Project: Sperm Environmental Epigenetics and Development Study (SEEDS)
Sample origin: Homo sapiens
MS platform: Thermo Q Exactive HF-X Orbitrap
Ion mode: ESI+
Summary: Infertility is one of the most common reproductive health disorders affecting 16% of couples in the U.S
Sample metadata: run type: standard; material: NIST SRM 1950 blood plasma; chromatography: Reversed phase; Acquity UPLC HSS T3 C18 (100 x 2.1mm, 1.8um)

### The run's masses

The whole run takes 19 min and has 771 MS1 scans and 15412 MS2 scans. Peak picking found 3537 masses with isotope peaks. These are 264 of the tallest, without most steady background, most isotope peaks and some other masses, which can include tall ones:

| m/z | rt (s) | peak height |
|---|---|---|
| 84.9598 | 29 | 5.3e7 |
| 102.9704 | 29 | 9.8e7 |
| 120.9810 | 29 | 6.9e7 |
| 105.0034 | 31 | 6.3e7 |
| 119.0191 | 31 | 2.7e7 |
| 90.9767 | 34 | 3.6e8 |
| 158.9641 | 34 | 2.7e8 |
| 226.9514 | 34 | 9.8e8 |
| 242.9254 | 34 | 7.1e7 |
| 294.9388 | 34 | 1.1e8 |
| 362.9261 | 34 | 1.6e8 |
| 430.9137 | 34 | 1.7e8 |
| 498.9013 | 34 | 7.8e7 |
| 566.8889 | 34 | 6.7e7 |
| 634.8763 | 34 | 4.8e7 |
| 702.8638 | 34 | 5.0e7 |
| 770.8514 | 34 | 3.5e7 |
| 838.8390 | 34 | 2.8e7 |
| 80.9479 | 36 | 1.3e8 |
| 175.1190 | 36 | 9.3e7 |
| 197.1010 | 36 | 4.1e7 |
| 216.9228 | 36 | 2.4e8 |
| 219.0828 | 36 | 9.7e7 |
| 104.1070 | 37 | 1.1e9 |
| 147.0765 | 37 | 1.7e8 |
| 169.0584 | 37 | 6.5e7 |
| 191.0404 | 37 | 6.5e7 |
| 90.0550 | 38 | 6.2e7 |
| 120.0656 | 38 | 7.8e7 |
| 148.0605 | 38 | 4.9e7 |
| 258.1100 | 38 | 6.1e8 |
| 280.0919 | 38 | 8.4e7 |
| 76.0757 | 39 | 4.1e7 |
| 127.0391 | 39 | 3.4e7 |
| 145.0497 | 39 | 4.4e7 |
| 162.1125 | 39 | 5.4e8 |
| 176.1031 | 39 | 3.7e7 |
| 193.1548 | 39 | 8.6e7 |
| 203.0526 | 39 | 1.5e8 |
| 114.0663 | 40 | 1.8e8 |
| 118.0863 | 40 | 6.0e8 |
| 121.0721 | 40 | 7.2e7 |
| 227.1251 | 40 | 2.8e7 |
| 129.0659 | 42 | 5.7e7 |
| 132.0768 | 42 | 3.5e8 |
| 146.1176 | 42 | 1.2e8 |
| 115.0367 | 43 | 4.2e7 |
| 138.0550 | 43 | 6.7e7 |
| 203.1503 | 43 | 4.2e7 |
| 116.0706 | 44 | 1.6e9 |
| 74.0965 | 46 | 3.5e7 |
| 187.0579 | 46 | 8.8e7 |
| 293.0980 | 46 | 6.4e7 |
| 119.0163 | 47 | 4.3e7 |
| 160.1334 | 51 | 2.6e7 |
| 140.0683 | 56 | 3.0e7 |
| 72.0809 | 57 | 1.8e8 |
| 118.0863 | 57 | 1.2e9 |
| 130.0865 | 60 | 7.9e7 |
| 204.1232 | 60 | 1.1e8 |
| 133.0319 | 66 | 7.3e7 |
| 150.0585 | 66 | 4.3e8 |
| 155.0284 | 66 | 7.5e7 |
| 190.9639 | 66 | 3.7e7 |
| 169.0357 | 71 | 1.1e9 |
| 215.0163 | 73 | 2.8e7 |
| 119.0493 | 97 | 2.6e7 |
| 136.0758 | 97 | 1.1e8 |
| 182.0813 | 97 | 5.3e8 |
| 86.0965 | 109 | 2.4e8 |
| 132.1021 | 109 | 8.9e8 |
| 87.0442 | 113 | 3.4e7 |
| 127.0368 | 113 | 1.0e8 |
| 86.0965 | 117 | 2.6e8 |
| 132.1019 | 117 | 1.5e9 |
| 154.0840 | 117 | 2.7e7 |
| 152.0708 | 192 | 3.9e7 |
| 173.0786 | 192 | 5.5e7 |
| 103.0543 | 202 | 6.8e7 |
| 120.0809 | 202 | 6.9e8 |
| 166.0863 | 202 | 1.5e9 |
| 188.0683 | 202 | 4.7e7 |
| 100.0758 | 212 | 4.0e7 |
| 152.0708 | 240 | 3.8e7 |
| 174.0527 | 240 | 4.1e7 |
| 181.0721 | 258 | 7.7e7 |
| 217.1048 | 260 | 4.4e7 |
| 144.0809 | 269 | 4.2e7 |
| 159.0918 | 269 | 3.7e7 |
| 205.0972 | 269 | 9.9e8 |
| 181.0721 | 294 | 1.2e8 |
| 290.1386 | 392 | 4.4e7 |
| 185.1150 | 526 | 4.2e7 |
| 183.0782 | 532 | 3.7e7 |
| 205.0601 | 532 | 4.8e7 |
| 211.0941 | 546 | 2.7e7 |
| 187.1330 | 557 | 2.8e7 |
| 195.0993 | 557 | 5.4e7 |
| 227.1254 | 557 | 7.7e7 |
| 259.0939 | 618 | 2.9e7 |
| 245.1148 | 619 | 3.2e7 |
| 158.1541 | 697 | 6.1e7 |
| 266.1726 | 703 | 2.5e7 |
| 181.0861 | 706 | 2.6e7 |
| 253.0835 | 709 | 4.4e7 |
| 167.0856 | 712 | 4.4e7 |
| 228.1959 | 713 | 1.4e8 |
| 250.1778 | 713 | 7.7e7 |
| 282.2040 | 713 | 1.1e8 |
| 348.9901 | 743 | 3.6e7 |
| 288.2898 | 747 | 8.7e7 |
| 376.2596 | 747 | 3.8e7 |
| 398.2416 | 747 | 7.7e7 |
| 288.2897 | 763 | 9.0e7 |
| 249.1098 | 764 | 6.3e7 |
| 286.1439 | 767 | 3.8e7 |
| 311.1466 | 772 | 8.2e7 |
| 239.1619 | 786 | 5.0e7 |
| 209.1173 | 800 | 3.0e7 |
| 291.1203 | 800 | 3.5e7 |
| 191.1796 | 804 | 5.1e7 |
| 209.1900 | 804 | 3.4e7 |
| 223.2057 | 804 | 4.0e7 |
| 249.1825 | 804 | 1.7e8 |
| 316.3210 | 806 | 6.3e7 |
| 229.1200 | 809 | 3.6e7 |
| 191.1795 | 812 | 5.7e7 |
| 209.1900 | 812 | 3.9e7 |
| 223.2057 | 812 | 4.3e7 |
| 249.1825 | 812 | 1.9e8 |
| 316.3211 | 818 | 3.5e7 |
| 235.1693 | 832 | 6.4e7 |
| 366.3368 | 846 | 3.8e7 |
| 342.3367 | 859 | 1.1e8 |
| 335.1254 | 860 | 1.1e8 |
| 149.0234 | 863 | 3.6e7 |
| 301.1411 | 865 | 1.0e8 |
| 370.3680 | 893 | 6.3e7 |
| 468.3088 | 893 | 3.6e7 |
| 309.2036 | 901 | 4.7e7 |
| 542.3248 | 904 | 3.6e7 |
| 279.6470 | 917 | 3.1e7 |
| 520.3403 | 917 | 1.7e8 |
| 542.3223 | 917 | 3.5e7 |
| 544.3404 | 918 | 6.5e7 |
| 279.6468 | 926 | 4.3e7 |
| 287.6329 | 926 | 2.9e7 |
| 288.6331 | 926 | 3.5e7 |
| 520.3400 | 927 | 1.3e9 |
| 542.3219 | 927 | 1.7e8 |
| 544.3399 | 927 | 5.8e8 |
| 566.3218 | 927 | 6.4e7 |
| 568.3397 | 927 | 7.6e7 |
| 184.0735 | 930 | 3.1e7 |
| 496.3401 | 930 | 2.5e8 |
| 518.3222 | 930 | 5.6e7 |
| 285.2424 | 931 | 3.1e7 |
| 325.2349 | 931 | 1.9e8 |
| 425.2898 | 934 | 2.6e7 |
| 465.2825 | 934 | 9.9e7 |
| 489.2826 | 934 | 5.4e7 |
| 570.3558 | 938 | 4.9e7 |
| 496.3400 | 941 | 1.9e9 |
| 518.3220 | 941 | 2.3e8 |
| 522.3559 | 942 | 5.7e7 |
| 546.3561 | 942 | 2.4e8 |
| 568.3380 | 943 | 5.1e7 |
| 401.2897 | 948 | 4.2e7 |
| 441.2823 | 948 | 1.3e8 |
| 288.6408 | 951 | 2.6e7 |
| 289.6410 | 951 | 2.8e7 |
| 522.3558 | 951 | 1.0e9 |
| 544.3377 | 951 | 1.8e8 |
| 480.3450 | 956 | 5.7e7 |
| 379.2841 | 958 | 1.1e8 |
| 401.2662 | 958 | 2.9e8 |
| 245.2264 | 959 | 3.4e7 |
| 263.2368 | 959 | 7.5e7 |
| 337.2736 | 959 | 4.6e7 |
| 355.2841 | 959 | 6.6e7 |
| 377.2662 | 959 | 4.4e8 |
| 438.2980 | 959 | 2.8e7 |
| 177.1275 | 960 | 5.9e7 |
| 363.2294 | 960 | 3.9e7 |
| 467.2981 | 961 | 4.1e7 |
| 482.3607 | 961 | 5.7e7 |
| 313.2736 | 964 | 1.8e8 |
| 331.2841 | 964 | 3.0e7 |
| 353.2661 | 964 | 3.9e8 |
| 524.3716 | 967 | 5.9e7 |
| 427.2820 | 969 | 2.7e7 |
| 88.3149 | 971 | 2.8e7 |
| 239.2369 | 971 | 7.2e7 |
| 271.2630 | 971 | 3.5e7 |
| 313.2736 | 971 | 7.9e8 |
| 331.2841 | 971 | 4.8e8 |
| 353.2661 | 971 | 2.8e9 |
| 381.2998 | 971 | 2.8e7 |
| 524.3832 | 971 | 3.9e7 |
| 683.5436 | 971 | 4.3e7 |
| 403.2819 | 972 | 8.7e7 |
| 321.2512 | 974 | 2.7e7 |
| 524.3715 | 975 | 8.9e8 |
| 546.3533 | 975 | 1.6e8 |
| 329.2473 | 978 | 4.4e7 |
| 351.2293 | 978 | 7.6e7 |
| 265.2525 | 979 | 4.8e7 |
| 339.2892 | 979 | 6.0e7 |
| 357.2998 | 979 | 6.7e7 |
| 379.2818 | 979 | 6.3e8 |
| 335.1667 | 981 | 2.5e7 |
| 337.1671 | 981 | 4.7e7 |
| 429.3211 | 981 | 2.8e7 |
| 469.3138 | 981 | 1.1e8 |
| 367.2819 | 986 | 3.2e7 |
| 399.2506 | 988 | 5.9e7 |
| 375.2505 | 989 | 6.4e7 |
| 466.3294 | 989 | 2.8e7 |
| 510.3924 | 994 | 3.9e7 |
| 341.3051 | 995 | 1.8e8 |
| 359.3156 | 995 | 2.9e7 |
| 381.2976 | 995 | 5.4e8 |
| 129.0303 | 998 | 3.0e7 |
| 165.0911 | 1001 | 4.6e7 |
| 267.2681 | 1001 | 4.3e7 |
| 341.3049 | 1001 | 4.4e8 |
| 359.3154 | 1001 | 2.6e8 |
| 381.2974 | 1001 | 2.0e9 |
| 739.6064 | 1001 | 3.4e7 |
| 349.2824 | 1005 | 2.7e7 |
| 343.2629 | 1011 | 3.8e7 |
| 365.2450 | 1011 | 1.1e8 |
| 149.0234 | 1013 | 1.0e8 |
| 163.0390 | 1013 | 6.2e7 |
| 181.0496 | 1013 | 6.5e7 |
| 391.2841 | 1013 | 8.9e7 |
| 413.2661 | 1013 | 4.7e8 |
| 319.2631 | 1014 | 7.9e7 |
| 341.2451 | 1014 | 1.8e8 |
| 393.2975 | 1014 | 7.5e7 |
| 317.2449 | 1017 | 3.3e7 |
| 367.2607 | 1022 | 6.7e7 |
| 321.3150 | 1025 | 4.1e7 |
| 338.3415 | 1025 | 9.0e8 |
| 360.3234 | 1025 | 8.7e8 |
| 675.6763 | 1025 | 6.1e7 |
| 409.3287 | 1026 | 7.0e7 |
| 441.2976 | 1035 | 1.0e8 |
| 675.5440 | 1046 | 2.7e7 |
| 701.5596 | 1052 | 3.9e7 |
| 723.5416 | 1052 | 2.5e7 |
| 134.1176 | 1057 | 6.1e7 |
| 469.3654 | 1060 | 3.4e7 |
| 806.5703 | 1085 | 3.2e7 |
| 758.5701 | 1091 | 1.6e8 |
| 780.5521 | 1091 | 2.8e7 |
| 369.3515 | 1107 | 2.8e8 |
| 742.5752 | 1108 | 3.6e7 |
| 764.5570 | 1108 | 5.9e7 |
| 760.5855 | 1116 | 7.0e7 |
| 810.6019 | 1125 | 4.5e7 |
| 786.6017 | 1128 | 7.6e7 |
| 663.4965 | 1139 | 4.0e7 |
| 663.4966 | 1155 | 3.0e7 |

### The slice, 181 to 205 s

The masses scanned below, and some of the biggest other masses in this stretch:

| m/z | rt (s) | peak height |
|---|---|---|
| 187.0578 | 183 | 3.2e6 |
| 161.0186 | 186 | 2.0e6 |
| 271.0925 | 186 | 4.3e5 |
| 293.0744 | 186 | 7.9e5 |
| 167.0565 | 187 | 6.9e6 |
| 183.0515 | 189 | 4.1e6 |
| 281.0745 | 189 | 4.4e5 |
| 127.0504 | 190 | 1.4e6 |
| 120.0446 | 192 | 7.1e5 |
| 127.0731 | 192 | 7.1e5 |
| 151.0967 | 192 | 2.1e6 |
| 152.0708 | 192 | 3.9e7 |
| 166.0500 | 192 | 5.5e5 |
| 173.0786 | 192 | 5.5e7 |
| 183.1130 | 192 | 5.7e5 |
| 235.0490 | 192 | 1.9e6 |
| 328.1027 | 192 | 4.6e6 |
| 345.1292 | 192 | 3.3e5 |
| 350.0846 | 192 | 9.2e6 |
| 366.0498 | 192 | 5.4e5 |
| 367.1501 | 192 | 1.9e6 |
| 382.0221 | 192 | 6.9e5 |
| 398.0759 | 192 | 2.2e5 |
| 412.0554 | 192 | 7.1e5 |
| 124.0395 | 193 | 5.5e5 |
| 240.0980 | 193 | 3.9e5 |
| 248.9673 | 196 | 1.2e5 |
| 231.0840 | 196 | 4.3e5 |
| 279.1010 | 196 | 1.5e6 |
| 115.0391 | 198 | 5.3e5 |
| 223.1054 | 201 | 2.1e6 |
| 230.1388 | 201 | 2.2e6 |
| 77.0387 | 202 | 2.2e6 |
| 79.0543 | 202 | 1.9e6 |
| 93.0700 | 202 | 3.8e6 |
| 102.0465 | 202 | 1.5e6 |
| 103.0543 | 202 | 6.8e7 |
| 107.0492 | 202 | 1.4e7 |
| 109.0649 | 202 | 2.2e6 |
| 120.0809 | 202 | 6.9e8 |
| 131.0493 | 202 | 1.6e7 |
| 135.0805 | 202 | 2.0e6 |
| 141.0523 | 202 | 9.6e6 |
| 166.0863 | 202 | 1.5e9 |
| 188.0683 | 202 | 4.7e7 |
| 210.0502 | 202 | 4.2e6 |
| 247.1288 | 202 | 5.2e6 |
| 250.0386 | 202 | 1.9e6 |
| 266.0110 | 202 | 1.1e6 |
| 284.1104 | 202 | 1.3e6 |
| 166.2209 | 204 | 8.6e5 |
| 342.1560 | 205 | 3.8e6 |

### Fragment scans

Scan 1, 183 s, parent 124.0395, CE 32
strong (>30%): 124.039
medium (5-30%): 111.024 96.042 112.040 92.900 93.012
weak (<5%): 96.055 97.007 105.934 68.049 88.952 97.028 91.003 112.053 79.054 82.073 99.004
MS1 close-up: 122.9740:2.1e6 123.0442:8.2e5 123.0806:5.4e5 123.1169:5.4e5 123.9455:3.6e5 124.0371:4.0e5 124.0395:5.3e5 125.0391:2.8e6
Ion formula probably C6H6NO2+. Possibly formed in the source. The spectrum may be mixed.

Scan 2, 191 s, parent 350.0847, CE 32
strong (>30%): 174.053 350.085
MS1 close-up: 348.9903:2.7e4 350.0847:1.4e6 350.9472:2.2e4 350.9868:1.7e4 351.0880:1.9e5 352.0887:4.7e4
Likely Acetaminophen glucuronide, CC(=O)Nc1ccc(OC2OC(C(=O)O)C(O)C(O)C2O)cc1 or a close isomer (C14H17NO8, [M+Na]+). Estimated probability 0.74. Class: Organooxygen compounds.
Peak formulas, by exact mass: m/z 174.053 C8H9NNaO2+; m/z 350.085 precursor

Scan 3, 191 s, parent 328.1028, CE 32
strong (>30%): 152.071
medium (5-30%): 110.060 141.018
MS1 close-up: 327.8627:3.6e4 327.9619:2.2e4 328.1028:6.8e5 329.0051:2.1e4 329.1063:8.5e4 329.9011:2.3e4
Elutes with scan 2, and together they fit one molecule, C14H17NO8, as [M+Na]+ there and [M+H]+ here. Neutral formula C14H17NO8 ([M+H]+); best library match Acetaminophen glucuronide, SMILES CC(=O)Nc1ccc(OC2OC(C(=O)O)C(O)C(O)C2O)cc1. Regioisomers cannot be ruled out by MS2. Class: Organic oxygen compounds > Organooxygen compounds.
Peak formulas, by exact mass: m/z 110.060 C6H8NO+; m/z 141.018 C6H5O4+; m/z 152.071 C8H10NO2+

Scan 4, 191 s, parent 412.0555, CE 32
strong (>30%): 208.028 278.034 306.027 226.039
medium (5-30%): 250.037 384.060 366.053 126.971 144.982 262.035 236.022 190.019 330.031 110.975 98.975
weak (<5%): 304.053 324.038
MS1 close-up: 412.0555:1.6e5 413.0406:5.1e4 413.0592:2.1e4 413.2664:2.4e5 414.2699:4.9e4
Tentative formulas, best first: C15H17F2KN3O4S+, score 0.27. Losses from the precursor: CO to 384.060.

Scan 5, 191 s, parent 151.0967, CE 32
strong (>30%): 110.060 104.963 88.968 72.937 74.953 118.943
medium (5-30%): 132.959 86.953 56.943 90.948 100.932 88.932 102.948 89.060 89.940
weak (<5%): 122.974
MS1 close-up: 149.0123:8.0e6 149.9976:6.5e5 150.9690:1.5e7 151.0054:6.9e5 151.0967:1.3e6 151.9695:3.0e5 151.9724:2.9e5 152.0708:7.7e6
Reads as inorganic or metal-containing ion. Estimated probability 0.80. The spectrum may be mixed.

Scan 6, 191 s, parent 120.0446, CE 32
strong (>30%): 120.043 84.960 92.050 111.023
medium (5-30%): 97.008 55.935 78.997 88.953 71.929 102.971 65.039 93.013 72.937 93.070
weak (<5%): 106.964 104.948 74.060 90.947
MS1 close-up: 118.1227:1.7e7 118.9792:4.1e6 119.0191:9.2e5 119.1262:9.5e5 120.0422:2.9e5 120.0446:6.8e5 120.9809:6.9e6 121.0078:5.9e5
Losses from the precursor: CO to 92.050. Fragments with one fitting formula: 92.050 C6H6N+, 65.039 C5H5+. The spectrum may be mixed.

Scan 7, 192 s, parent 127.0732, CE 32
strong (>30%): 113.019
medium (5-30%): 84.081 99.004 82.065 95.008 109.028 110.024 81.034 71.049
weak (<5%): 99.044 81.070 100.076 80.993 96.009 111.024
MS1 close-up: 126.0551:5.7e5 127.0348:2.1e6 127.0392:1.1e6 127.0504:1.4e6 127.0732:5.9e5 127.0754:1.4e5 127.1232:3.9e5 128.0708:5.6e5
Fragments with one fitting formula: 82.065 C5H8N+, 81.034 C5H5O+, 71.049 C4H7O+. The spectrum may be mixed.

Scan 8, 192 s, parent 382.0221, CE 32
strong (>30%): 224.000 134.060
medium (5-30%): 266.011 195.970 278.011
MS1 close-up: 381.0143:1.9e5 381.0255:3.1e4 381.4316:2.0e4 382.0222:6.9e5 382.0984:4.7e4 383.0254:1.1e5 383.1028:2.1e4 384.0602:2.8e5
Not annotated.

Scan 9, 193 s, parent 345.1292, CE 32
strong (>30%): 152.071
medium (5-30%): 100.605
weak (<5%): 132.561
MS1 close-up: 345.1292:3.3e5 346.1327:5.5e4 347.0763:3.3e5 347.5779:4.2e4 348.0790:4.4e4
Elutes with scan 2, and the two masses fit one molecule, C14H17NO8, as [M+Na]+ there and [M+NH4]+ here. So this ion is probably C14H21N2O8+.
Peak formulas, by exact mass: m/z 152.071 C8H10NO2+

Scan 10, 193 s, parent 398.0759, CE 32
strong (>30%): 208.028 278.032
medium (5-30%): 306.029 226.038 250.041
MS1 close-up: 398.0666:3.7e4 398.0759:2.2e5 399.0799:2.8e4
Tentative formulas, best first: C17H21ClN3O2S2+, score 0.11.

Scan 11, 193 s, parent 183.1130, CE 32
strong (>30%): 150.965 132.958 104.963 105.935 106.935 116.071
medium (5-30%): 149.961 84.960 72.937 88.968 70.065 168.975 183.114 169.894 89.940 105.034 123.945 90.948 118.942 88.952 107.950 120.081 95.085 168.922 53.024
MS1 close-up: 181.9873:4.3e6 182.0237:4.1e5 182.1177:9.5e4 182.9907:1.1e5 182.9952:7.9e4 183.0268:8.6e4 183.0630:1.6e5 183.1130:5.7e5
Ion formula probably C9H15N2O2+. This spectrum alone may not be enough to confirm it. Some main peaks are unassigned, so the spectrum may be mixed. The spectrum may be mixed.

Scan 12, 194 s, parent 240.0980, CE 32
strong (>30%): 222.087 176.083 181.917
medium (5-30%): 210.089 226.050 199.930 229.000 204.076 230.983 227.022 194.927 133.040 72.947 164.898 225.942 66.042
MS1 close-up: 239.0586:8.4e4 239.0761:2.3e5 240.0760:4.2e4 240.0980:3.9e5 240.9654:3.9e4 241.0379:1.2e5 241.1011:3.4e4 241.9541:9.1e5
Ion formula probably C10H14N3O4+. Estimated probability 0.73.
Peak formulas, by exact mass: m/z 133.040 C7H5N2O+; m/z 176.083 C9H10N3O+; m/z 204.076 C10H10N3O2+; m/z 222.087 C10H12N3O3+

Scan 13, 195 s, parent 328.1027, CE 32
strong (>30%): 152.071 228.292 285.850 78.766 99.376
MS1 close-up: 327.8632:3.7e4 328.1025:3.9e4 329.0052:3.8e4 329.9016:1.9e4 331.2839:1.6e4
Comes out with scan 2, and together they fit one molecule, C14H17NO8, as [M+Na]+ there and [M+H]+ here. That would make the ion C14H18NO8+.

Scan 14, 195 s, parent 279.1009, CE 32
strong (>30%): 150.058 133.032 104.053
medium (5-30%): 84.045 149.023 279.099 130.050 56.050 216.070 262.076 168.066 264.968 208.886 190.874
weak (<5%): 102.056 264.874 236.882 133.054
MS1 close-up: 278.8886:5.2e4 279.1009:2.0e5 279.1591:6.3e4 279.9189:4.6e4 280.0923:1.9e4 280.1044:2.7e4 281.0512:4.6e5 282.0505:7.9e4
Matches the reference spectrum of gamma-Glutamylmethionine. Formula C10H18N2O5S, ion [M+H]+, structure CSCCC(N=C(O)CCC(N)C(=O)O)C(=O)O. Class: Organic acids and derivatives / Carboxylic acids and derivatives.
Peak formulas, by exact mass: m/z 56.050 C3H6N+; m/z 84.045 C4H6NO+; m/z 102.056 C4H8NO2+; m/z 104.053 C4H10NS+; m/z 130.050 C5H8NO3+; m/z 133.032 C5H9O2S+; m/z 150.058 C5H12NO2S+; m/z 168.066 C8H10NO3+; m/z 216.070 C9H14NO3S+; m/z 279.099 precursor

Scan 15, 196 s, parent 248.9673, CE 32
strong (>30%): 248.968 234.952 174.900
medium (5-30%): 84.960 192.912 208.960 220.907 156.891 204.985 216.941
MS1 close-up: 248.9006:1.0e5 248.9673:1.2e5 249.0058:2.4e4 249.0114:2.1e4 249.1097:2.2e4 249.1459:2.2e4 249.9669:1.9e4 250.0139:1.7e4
Reads as inorganic or metal-containing ion. Estimated probability 0.80. The spectrum may be mixed.

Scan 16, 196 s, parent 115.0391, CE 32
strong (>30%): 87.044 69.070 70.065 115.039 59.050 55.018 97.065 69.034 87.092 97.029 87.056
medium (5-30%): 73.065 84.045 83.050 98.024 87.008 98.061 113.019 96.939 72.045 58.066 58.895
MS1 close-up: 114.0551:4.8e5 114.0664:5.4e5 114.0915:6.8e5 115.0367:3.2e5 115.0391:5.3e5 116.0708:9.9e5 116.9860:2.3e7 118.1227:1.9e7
Losses from the precursor: H2O to 97.029, CO to 87.044, CH2O2 to 69.034, C2H4O2 to 55.018. Fragments with one fitting formula: 87.044 C4H7O2+, 87.008 C3H3O3+, 83.050 C5H7O+, 69.034 C4H5O+, 59.050 C3H7O+, 55.018 C3H3O+. The spectrum may be mixed.

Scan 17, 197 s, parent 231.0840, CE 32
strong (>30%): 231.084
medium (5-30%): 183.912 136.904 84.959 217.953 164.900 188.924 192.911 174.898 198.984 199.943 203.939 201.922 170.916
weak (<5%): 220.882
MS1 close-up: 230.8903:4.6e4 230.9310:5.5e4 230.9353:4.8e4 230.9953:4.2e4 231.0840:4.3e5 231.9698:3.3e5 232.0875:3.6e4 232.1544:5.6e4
Reads as inorganic or metal-containing ion. Estimated probability 0.80.

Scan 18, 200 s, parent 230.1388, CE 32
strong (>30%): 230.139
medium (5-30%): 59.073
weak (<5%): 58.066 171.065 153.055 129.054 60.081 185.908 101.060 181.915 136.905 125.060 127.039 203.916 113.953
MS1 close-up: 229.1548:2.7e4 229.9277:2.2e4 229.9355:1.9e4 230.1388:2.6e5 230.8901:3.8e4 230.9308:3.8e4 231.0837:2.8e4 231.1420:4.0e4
Composition C11H20NO4+; not identified further. Estimated probability 0.96.
Peak formulas, by exact mass: m/z 58.066 C3H8N+; m/z 60.081 C3H10N+; m/z 101.060 C5H9O2+; m/z 125.060 C7H9O2+; m/z 127.039 C6H7O3+; m/z 129.054 C6H9O3+; m/z 153.055 C8H9O3+; m/z 171.065 C8H11O4+; m/z 230.139 precursor

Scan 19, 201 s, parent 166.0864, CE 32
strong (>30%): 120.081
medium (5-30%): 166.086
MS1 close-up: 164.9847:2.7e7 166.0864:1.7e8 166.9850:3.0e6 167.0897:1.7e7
[M+H]+, C9H11NO2, NC(Cc1ccccc1)C(=O)O, Phenylalanine [level 2]. Belongs to Organic acids and derivatives > Carboxylic acids and derivatives.
Peak formulas, by exact mass: m/z 120.081 C8H10N+; m/z 166.086 precursor

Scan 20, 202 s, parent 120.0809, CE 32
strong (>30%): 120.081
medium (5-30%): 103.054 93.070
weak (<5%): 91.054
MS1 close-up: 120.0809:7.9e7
Elutes with scan 19, which has this ion among its fragments, so it may be a piece broken off in the ion source. Going by this scan only: Composition C8H10N+; not identified further. Possibly formed in the source. Estimated probability 1.00.
Peak formulas, by exact mass: m/z 91.054 C7H7+; m/z 93.070 C7H9+; m/z 103.054 C8H7+; m/z 120.081 precursor

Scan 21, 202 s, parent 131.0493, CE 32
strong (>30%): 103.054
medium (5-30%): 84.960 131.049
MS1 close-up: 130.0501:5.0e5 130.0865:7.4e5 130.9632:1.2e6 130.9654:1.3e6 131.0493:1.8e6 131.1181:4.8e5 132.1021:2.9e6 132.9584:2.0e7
Composition C9H7O+; not identified further. Estimated probability 0.99.
Peak formulas, by exact mass: m/z 103.054 C8H7+; m/z 131.049 precursor

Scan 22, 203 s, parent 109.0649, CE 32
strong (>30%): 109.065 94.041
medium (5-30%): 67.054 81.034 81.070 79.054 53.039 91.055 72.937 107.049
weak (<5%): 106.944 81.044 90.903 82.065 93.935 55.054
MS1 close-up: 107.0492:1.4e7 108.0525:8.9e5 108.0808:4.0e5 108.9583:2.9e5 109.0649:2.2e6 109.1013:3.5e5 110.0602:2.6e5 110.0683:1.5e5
Ion C7H9O+, likely [M+H]+ of C7H8O; structure open. Estimated probability 0.94.
Peak formulas, by exact mass: m/z 53.039 C4H5+; m/z 55.054 C4H7+; m/z 67.054 C5H7+; m/z 79.054 C6H7+; m/z 81.034 C5H5O+; m/z 81.070 C6H9+; m/z 91.055 C7H7+; m/z 94.041 C6H6O+•; m/z 109.065 precursor

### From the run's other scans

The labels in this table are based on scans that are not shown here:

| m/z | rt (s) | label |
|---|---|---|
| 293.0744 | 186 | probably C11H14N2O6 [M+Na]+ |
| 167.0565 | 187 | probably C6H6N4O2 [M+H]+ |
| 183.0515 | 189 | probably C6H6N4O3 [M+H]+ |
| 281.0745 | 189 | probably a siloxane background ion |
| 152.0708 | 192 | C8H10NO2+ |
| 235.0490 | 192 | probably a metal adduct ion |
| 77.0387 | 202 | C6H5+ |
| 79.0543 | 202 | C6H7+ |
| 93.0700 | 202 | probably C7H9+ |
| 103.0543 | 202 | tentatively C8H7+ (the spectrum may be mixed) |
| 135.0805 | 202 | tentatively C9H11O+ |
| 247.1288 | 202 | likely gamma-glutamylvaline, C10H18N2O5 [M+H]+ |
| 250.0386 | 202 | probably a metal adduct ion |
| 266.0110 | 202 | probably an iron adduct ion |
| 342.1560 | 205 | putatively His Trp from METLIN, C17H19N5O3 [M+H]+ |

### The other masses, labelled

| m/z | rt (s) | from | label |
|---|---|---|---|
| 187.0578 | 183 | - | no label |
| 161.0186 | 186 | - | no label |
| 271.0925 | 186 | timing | probably [M+H]+ of the molecule that gives 293.0744 (C11H14N2O6) |
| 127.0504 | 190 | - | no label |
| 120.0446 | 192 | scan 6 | no label |
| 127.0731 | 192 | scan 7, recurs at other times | no label (perhaps background, or a peak's tail) |
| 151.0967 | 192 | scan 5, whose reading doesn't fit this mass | no label |
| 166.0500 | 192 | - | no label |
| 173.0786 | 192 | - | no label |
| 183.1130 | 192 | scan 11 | tentatively C9H15N2O2+ (the spectrum may be mixed) |
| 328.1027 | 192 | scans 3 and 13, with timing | probably [M+H]+ of the molecule that gives 350.0846 (likely Acetaminophen glucuronide or an isomer) |
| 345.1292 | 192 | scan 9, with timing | probably [M+NH4]+ of the molecule that gives 350.0846 (likely Acetaminophen glucuronide or an isomer) |
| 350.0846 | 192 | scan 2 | likely Acetaminophen glucuronide or an isomer, C14H17NO8 [M+Na]+ |
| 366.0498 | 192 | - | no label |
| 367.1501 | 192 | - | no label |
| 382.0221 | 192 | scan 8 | no label |
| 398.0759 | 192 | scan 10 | no label |
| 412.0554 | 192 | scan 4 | no label |
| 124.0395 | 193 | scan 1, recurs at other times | tentatively C6H6NO2+ (the spectrum may be mixed) (perhaps background, or a peak's tail) |
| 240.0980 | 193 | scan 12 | tentatively C10H14N3O4+ |
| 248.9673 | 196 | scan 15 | probably an inorganic or metal-containing ion |
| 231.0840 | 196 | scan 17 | probably an inorganic or metal-containing ion |
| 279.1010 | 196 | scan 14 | putatively gamma-Glutamylmethionine, C10H18N2O5S [M+H]+ |
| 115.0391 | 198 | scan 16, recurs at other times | no label (perhaps background, or a peak's tail) |
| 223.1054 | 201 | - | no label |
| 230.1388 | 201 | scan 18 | C11H20NO4+ |
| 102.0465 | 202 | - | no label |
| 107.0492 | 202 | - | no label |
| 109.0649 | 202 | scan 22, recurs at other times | probably C7H8O [M+H]+ (perhaps background, or a peak's tail) |
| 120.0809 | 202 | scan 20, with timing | C8H10N+, probably an in-source fragment of the molecule that gives 166.0863 (putatively Phenylalanine) |
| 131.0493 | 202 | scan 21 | C9H7O+ |
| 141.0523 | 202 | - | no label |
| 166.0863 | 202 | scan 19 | putatively Phenylalanine, C9H11NO2 [M+H]+ |
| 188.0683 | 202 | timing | probably [M+Na]+ of the molecule that gives 166.0863 (putatively Phenylalanine) |
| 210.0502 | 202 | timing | probably [M+2Na-H]+ of the molecule that gives 166.0863 (putatively Phenylalanine) |
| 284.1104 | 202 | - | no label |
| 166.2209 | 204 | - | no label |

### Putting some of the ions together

- At 186 s, 2 masses probably come from one molecule, C11H14N2O6: 293.0744 [M+Na]+ and 271.0925 [M+H]+.
- At 192 s, 3 masses probably come from one molecule, likely Acetaminophen glucuronide or an isomer (C14H17NO8): 350.0846 [M+Na]+, 328.1027 [M+H]+ and 345.1292 [M+NH4]+.
- At 202 s, 4 masses probably come from one molecule, putatively Phenylalanine (C9H11NO2): 166.0863 [M+H]+, 188.0683 [M+Na]+, 210.0502 [M+2Na-H]+ and 120.0809 fragment.